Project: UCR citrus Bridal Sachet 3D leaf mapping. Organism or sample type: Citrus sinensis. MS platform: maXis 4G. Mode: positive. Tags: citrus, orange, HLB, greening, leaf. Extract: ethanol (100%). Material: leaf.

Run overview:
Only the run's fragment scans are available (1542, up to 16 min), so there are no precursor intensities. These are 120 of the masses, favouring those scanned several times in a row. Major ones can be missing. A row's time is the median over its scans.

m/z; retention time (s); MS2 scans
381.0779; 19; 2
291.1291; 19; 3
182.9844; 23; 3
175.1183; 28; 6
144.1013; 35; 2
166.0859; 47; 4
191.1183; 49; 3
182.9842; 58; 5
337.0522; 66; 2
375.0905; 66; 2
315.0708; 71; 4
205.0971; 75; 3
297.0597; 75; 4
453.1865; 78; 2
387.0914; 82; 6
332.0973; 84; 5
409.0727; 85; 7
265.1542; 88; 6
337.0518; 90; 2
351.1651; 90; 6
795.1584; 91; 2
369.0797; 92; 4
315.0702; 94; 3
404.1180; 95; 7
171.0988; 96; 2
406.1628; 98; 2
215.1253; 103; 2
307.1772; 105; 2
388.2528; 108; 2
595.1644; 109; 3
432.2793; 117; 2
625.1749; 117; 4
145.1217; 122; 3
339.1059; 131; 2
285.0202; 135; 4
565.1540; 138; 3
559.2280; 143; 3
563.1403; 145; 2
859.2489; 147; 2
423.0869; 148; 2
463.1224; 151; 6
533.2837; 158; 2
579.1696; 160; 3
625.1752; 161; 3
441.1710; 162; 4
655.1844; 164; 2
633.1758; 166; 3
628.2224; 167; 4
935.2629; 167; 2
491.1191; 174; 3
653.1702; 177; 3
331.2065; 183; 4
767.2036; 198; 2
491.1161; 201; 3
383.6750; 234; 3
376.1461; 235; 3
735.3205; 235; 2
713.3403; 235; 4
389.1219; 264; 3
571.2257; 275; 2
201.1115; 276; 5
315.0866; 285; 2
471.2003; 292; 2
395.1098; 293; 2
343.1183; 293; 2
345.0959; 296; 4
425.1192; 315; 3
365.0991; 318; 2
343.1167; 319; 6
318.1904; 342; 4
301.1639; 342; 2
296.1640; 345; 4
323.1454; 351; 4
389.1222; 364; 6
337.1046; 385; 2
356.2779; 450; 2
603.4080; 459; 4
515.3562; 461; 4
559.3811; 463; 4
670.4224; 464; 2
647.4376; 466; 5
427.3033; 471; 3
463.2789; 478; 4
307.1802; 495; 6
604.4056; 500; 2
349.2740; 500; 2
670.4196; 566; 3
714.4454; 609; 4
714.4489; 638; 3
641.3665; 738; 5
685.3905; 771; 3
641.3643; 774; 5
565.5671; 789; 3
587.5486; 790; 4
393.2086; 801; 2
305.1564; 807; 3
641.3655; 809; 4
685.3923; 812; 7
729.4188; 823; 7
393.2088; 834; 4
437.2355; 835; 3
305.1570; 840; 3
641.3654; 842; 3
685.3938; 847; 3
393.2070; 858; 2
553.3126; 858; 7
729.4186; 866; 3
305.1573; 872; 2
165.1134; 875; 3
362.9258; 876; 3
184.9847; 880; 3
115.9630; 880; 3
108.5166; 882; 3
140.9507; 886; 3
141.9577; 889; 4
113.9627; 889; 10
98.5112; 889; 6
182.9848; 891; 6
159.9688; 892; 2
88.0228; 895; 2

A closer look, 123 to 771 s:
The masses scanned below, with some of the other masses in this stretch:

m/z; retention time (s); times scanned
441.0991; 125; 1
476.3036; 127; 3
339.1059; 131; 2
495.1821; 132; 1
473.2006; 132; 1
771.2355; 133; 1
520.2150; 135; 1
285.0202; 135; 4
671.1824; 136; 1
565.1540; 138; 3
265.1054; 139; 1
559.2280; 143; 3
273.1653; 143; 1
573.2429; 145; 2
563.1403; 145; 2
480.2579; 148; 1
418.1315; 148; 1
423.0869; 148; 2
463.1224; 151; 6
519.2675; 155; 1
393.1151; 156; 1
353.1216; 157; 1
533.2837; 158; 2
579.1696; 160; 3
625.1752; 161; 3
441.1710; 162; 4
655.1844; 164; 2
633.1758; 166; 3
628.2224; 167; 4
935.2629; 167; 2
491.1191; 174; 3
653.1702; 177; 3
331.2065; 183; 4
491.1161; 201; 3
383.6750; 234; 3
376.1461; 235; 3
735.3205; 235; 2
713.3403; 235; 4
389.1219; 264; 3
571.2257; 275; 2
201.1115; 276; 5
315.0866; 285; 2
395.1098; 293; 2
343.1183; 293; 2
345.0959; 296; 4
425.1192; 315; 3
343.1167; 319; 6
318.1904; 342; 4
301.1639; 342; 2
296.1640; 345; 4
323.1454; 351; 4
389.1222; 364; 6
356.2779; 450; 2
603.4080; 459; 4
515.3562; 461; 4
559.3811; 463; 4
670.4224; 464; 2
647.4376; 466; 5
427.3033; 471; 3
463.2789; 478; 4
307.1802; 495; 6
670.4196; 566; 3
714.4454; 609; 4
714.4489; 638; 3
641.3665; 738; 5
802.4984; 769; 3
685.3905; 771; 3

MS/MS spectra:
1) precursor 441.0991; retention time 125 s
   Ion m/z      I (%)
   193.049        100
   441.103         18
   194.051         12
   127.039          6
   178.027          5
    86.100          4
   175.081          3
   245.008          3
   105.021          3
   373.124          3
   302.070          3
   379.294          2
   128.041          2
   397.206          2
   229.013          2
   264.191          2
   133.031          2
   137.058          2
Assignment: Tentative composition C19H21O12+. This scan alone may not settle the call. Confidence 0.82.
Peak assignments:
  441.103 = C19H21O12+ (precursor)
  193.049 = C10H9O4+
  127.039 = C6H7O3+

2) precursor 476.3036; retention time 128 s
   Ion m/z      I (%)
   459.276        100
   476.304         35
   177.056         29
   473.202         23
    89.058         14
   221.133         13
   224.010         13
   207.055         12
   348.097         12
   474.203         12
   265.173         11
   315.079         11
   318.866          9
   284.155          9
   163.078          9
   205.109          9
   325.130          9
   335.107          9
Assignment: Likely decaethylene glycol, OCCOCCOCCOCCOCCOCCOCCOCCOCCOCCO (C20H42O11, [M+NH4]+). This scan alone may not settle the call. Confidence 0.78.
Ranked candidates for C20H42O11 [M+NH4]+:
  decaethylene glycol, OCCOCCOCCOCCOCCOCCOCCOCCOCCOCCO: 78%
  other: 22%
Peak assignments:
  476.304 = C20H46NO11+ (precursor)
  459.276 = C20H43O11+ (loss of NH3)
  221.133 = C17H17+
  89.058 = C4H9O2+ from *CCOCCO

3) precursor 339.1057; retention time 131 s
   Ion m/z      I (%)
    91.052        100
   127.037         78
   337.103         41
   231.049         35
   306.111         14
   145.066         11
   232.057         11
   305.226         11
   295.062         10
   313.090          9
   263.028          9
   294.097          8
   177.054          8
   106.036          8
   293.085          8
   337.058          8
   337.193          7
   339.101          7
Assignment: Tentative composition C16H19O8+. This scan alone may not settle the call. Much of the strong signal is not assigned to this ion.

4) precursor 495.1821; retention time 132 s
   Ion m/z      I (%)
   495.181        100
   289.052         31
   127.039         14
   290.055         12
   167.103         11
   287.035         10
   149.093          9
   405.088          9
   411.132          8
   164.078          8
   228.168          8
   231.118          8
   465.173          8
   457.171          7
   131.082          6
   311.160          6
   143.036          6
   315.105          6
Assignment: Tentative composition C24H31O11+. This scan alone may not settle the call.

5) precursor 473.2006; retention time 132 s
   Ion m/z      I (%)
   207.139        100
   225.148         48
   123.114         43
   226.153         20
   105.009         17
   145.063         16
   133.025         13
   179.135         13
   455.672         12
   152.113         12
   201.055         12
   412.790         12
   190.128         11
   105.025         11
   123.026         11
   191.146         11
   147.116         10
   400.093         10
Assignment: Tentative composition C22H33O11+. Confidence 0.63.
Peak assignments:
  225.148 = C13H21O3+
  207.139 = C13H19O2+
  201.055 = C12H9O3+
  147.116 = C11H15+
  145.063 = C10H9O+

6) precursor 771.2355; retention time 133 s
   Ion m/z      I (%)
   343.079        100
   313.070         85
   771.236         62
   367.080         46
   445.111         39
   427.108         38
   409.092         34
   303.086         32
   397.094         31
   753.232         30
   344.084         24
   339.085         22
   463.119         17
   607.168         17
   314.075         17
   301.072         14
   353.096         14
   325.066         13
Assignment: [M+H]+ of C34H42O20; a weak lead is 7-O-[alpha-rhamnosyl-(1->2)-glucosyl]isoscoparin, COc1cc(-c2cc(=O)c3c(O)c(C4OC(CO)C(O)C(O)C4O)c(OC4OC(CO)C(O)C(O)C4OC4OC(C)C(O)C(O)C4O)cc3o2)ccc1O or something close to it. Confidence 0.52. Likely class: Flavonoids.
Peak assignments:
  771.236 = C34H43O20+ (precursor)
  463.119 = C22H23O11+
  445.111 = C22H21O10+
  427.108 = C15H23O14+
  409.092 = C22H17O8+
  397.094 = C14H21O13+
  367.080 = C20H15O7+
  343.079 = C18H15O7+
  339.085 = C19H15O6+
  313.070 = C17H13O6+
  303.086 = C16H15O6+
  301.072 = C16H13O6+

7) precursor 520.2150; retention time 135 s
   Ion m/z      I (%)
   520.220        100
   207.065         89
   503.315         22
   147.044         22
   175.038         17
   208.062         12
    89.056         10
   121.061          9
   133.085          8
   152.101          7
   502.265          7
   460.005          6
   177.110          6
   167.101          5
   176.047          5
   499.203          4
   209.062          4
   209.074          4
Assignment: Ion formula C26H34NO10+; adduct and structure open. Confidence 0.97. Likely class: Cinnamic acids and derivatives. This scan alone may not settle the call.
Peak assignments:
  520.220 = C26H34NO10+ (precursor)
  207.065 = C11H11O4+
  175.038 = C10H7O3+
  147.044 = C9H7O2+
  133.085 = C6H13O3+

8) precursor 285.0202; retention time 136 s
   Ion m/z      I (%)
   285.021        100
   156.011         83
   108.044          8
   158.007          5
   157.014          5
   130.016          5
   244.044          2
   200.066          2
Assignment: Likely Sulfachloropyridazine, Nc1ccc(S(=O)(=O)Nc2ccc(Cl)nn2)cc1 (C10H9ClN4O2S, [M+H]+). Confidence 0.86. Likely class: Benzene and substituted derivatives.
Ranked candidates for C10H9ClN4O2S [M+H]+:
  Sulfachloropyridazine, Nc1ccc(S(=O)(=O)Nc2ccc(Cl)nn2)cc1: 86%
  Sulfaclozine, Nc1ccc(S(=O)(=O)Nc2cncc(Cl)n2)cc1: 4%
  other: 10%
Peak assignments:
  285.021 = C10H10ClN4O2S+ (precursor)
  156.011 = C6H6NO2S+ from *S(=O)(=O)c1ccc(N)cc1
  130.016 = C4H5ClN3+ from *Nc1ccc(Cl)nn1
  108.044 = C6H6NO+ (loss of C4H4ClN3OS)

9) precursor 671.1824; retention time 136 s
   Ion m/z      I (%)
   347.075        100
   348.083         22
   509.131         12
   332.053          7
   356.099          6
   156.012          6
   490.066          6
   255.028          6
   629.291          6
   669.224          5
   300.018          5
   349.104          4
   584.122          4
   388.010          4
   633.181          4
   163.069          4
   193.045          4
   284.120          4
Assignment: C29H35O18+; most likely C29H34O18 as [M+H]+. No structure assigned. Confidence 0.84. Likely class: Flavonoids.
Peak assignments:
  349.104 = C21H17O5+
  347.075 = C17H15O8+

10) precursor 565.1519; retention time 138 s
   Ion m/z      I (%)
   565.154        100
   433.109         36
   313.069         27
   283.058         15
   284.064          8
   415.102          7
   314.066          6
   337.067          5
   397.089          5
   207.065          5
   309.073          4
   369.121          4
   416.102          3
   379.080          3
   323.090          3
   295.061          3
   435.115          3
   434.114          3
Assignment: C26H29O14+; most likely C26H28O14 as [M+H]+. No structure assigned. Confidence 0.95.
Ranked candidates for C26H28O14 [M+H]+:
  Isovitexin 2''-O-arabinoside, O=c1cc(-c2ccc(O)cc2)oc2cc(O)c(C3OC(CO)C(O)C(O)C3OC3OCC(O)C(O)C3O)c(O)c12: 10%
  O=c1cc(-c2ccc(O)cc2)oc2c(C3OC(CO)C(O)C(O)C3OC3OCC(O)C(O)C3O)c(O)cc(O)c12: 6%
  O=c1cc(-c2ccc(O)cc2)oc2c(C3OC(CO)C(O)C(O)C3OC3OC(CO)C(O)C3O)c(O)cc(O)c12: 4%
  other: 80%
Peak assignments:
  565.154 = C26H29O14+ (precursor)
  433.109 = C21H21O10+ (loss of C5H8O4)
  415.102 = C21H19O9+ (loss of C5H10O5)
  397.089 = C21H17O8+ (loss of C5H12O6)
  337.067 = C19H13O6+
  323.090 = C19H15O5+
  313.069 = C17H13O6+
  309.073 = C18H13O5+
  295.061 = C17H11O5+
  283.058 = C16H11O5+
  207.065 = C11H11O4+

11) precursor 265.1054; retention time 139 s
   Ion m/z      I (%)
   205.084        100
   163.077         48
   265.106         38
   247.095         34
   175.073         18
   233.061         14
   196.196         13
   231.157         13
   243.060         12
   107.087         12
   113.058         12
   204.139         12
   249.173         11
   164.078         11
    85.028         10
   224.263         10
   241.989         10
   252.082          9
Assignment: Tentative composition C14H17O5+. Possibly formed in the source. Confidence 0.76.
Peak assignments:
  265.106 = C14H17O5+ (precursor)
  247.095 = C14H15O4+ (loss of H2O)
  205.084 = C12H13O3+ (loss of C2H4O2)
  175.073 = C11H11O2+ (loss of C3H6O3)
  113.058 = C6H9O2+ (loss of C8H8O3)
  85.028 = C4H5O2+ (loss of C10H12O3)

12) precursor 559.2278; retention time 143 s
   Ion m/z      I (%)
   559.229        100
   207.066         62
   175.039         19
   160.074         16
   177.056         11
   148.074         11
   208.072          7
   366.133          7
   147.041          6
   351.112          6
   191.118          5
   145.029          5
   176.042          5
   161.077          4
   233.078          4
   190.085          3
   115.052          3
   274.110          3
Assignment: C28H35N2O10+; most likely C28H34N2O10 as [M+H]+. No structure assigned. Confidence 0.76.
Ranked candidates for C28H34N2O10 [M+H]+:
  CNCCc1c[nH]c2ccc(OC3OC(COC(=O)C=Cc4cc(OC)c(O)c(OC)c4)C(O)C(O)C3O)cc12 (in silico): 16%
  other: 84%
Peak assignments:
  559.229 = C28H35N2O10+ (precursor)
  366.133 = C21H20NO5+ (loss of C7H15NO5)
  274.110 = C8H20NO9+
  207.066 = C11H11O4+
  191.118 = C11H15N2O+
  190.085 = C11H12NO2+
  175.039 = C10H7O3+
  160.074 = C10H10NO+
  148.074 = C9H10NO+
  147.041 = C4H7N2O4+
  145.029 = C9H5O2+

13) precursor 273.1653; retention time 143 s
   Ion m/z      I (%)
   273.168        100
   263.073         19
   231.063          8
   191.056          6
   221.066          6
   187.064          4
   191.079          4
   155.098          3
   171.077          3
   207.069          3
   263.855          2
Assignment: Ion formula C12H26NaO5+; adduct and structure open. This ion alone may not settle the call.

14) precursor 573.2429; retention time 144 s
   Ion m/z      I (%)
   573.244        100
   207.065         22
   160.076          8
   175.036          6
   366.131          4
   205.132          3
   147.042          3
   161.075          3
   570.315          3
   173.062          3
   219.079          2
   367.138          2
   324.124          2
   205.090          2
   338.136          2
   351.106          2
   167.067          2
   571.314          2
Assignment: Tentative composition C29H37N2O10+. Confidence 0.75.
Peak assignments:
  573.244 = C29H37N2O10+ (precursor)
  367.138 = C18H23O8+
  366.131 = C21H20NO5+
  351.106 = C17H19O8+
  338.136 = C20H20NO4+
  324.124 = C19H18NO4+
  219.079 = C16H11O+
  207.065 = C11H11O4+
  205.132 = C12H17N2O+
  175.036 = C5H7N2O5+
  167.067 = C4H11N2O5+
  160.076 = C10H10NO+
  147.042 = C9H7O2+

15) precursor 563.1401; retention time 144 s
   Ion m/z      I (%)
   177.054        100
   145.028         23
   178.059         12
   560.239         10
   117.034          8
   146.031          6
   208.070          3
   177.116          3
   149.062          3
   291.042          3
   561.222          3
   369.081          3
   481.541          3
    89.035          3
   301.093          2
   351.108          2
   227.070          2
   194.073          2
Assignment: Tentative composition C26H27O14+. Confidence 0.82.
Ranked candidates for C26H26O14 [M+H]+:
  COc1cc(C=CC(=O)OC(C(=O)O)C(O)C(OC(=O)C=Cc2ccc(O)c(OC)c2)C(O)C(=O)O)ccc1O: 26%
  COc1cc(C=CC(=O)OC(C(=O)O)C(O)C(O)C(OC(=O)C=Cc2ccc(O)c(OC)c2)C(=O)O)ccc1O (in silico): 9%
  other: 65%
Peak assignments:
  177.054 = C10H9O3+
  145.028 = C9H5O2+
  117.034 = C8H5O+

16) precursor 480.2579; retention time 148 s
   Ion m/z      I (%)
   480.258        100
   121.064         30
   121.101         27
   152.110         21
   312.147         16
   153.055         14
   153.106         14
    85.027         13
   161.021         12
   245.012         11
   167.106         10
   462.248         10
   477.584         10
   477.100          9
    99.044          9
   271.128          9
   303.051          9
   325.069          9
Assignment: Ion formula C25H38NO8+; adduct and structure open. This scan alone may not settle the call.

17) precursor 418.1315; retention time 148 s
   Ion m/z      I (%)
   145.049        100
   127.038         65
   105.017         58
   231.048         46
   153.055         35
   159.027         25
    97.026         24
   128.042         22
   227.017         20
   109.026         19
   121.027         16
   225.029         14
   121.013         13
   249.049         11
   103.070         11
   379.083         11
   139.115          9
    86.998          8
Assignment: C17H24NO11+; most likely C17H20O11 as [M+NH4]+. No structure assigned. This scan alone may not settle the call. Confidence 0.76.
Peak assignments:
  231.048 = C9H11O7+ (loss of C8H13NO4)
  227.017 = C9H7O7+ (loss of C8H17NO4)
  159.027 = C6H7O5+
  153.055 = C8H9O3+
  145.049 = C6H9O4+
  127.038 = C6H7O3+
  121.027 = C7H5O2+
  121.013 = C3H5O5+
  105.017 = C3H5O4+
  97.026 = C5H5O2+

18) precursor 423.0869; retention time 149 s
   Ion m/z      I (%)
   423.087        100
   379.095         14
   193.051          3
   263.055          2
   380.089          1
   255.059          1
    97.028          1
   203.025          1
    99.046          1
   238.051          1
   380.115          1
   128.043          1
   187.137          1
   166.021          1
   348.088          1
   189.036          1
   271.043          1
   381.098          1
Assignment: Comes out with scan 17, and together they fit one molecule, C17H20O11, as [M+NH4]+ there and [M+Na]+ here. The ion is then C17H20NaO11+.

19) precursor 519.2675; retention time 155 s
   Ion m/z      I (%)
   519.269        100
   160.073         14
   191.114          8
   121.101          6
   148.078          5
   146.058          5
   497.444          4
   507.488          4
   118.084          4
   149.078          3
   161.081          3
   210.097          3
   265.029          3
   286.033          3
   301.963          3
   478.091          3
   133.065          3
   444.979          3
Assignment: C27H39N2O8+; most likely C27H38N2O8 as [M+H]+. No structure assigned. This scan alone may not settle the call. Confidence 0.72.
Peak assignments:
  519.269 = C27H39N2O8+ (precursor)
  210.097 = C7H16NO6+
  161.081 = C7H13O4+
  146.058 = C9H8NO+
  133.065 = C9H9O+
  121.101 = C9H13+

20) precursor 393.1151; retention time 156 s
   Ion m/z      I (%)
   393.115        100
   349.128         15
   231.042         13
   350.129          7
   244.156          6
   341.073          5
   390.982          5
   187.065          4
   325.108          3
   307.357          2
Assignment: Tentative composition C17H22NaO9+. This ion alone may not settle the call.

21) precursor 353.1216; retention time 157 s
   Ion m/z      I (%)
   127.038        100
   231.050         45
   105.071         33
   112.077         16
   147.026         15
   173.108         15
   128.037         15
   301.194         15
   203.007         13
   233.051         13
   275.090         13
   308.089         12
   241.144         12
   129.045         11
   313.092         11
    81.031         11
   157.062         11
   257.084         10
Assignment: Tentative composition C17H21O8+. This scan alone may not settle the call.

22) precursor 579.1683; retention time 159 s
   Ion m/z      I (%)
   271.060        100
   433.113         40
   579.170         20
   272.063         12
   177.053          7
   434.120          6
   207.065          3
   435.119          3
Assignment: [M+H]+ of C27H30O14; a weak lead is Isorhoifolin, CC1OC(OCC2OC(Oc3cc(O)c4c(=O)cc(-c5ccc(O)cc5)oc4c3)C(O)C(O)C2O)C(O)C(O)C1O or something close to it. Confidence 0.68.
Peak assignments:
  579.170 = C27H31O14+ (precursor)
  433.113 = C21H21O10+ (loss of C6H10O4)
  271.060 = C15H11O5+
  177.053 = C10H9O3+

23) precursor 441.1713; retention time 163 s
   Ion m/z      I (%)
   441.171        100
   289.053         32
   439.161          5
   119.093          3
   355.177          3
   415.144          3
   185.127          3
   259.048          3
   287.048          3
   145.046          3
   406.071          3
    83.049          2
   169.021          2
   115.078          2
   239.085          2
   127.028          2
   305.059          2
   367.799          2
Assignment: Tentative composition C19H30NaO10+. This scan alone may not settle the call. Confidence 0.85.
Peak assignments:
  441.171 = C19H30NaO10+ (precursor)
  355.177 = C18H27O7+ (loss of CH3NaO3)
  239.085 = C19H11+
  145.046 = C4H10NaO4+
  83.049 = C5H7O+

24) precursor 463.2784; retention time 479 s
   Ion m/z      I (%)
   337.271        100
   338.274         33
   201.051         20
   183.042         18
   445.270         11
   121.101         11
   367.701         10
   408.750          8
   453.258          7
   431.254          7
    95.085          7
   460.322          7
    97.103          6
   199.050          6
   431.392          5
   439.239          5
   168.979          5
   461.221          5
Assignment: C23H44O7P+; most likely C23H43O7P as [M+H]+. No structure assigned. Confidence 0.91. Likely class: Glycerophospholipids. This scan alone may not settle the call.
Ranked candidates for C23H43O7P [M+H]+:
  CCCCCC=CCC=CCCCCCCCC(=O)OCC(O)COP(=O)(O)OCC: 45%
  CCCCCC=CCC=CCCCCCCCC(=O)OCC(O)COP(=O)(OC)OC (in silico): 4%
  CCCCCC=CCC=CCCCCCCCC(=O)OC(CO)COP(=O)(O)OCC (in silico): 3%
  other: 48%
Peak assignments:
  445.270 = C23H42O6P+ (loss of H2O)
  431.254 = C22H40O6P+ (loss of CH4O)
  337.271 = C21H37O3+ (loss of C2H7O4P)
  201.051 = C5H14O6P+
  199.050 = C9H12O3P+
  121.101 = C9H13+
  95.085 = C7H11+

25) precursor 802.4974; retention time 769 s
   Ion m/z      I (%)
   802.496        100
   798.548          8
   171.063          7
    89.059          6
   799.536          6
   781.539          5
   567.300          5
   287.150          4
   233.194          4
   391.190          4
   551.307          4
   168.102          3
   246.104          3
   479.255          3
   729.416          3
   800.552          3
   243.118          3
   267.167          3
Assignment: Fragments with one fitting formula: 89.059 C4H9O2+. Commonly read as 89.059 (polyethylene glycol unit), though other structures fit.

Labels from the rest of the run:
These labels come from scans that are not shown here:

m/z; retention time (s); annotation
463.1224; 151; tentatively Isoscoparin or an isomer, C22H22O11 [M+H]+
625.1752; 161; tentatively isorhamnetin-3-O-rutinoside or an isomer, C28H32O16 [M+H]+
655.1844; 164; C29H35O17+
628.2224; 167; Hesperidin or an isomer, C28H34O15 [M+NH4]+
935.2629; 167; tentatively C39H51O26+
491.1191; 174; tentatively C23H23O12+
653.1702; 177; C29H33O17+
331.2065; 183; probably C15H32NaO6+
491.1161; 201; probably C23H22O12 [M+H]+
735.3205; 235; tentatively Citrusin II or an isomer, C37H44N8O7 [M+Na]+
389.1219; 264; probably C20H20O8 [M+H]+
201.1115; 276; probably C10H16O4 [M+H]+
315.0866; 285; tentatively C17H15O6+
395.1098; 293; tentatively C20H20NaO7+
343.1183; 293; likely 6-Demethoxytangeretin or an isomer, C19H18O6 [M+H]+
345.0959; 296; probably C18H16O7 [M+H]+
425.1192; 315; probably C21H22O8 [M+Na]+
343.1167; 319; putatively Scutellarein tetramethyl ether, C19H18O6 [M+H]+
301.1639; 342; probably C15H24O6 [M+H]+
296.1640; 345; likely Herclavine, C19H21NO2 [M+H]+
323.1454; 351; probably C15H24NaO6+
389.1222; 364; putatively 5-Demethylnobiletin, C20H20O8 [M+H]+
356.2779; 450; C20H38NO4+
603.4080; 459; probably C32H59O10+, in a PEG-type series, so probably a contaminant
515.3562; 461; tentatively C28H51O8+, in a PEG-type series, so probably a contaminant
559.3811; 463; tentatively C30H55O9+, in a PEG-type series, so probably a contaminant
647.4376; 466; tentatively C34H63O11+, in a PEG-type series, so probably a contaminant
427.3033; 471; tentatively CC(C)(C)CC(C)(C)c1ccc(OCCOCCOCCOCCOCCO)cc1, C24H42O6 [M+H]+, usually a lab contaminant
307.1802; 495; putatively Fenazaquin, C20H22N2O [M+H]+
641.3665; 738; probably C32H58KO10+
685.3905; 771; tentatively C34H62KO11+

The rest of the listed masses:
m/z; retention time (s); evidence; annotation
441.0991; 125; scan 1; tentatively C19H21O12+
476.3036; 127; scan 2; likely decaethylene glycol, C20H42O11 [M+NH4]+, usually a lab contaminant
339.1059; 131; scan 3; tentatively C16H19O8+ (the spectrum may be mixed)
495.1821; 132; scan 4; tentatively C24H31O11+
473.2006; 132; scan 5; tentatively C22H33O11+
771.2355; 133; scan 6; tentatively 7-O-[alpha-rhamnosyl-(1->2)-glucosyl]isoscoparin or an isomer, C34H42O20 [M+H]+
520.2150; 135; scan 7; probably C26H34NO10+
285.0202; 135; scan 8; likely Sulfachloropyridazine, C10H9ClN4O2S [M+H]+, often an added standard
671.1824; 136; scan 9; probably C29H34O18 [M+H]+
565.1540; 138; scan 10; probably C26H28O14 [M+H]+
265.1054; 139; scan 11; tentatively C14H17O5+
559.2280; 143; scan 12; probably C28H34N2O10 [M+H]+
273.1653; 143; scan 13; probably C12H26NaO5+
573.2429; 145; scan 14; tentatively C29H37N2O10+
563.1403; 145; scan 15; tentatively C26H27O14+
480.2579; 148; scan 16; probably C25H38NO8+
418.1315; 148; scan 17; probably C17H20O11 [M+NH4]+
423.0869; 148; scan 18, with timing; probably [M+Na]+ of the molecule that gives 418.1315 (C17H20O11)
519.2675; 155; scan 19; probably C27H38N2O8 [M+H]+
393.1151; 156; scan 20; tentatively C17H22NaO9+
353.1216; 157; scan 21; tentatively C17H21O8+
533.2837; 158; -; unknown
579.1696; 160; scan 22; tentatively Isorhoifolin or an isomer, C27H30O14 [M+H]+
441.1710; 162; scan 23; tentatively C19H30NaO10+
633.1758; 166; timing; probably [M+Na]+ of the molecule that gives 628.2224 (Hesperidin or an isomer)
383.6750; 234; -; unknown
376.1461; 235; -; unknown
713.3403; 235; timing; probably [M+H]+ of the molecule that gives 735.3205 (tentatively Citrusin II or an isomer)
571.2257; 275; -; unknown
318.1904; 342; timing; probably [M+NH4]+ of the molecule that gives 301.1639 (C15H24O6)
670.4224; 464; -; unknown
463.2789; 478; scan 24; probably C23H43O7P [M+H]+
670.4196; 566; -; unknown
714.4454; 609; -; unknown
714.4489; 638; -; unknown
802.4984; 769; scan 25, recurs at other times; unknown (perhaps background, or a peak's tail)

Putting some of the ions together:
- At 148 s, 2 masses probably come from one molecule, C17H20O11: 418.1315 [M+NH4]+ and 423.0869 [M+Na]+.
- At 167 s, 2 masses probably come from one molecule, Hesperidin or an isomer (C28H34O15): 628.2224 [M+NH4]+ and 633.1758 [M+Na]+.
- At 235 s, 2 masses probably come from one molecule, tentatively Citrusin II or an isomer (C37H44N8O7): 735.3205 [M+Na]+ and 713.3403 [M+H]+.
- At 342 s, 2 masses probably come from one molecule, C15H24O6: 301.1639 [M+H]+ and 318.1904 [M+NH4]+.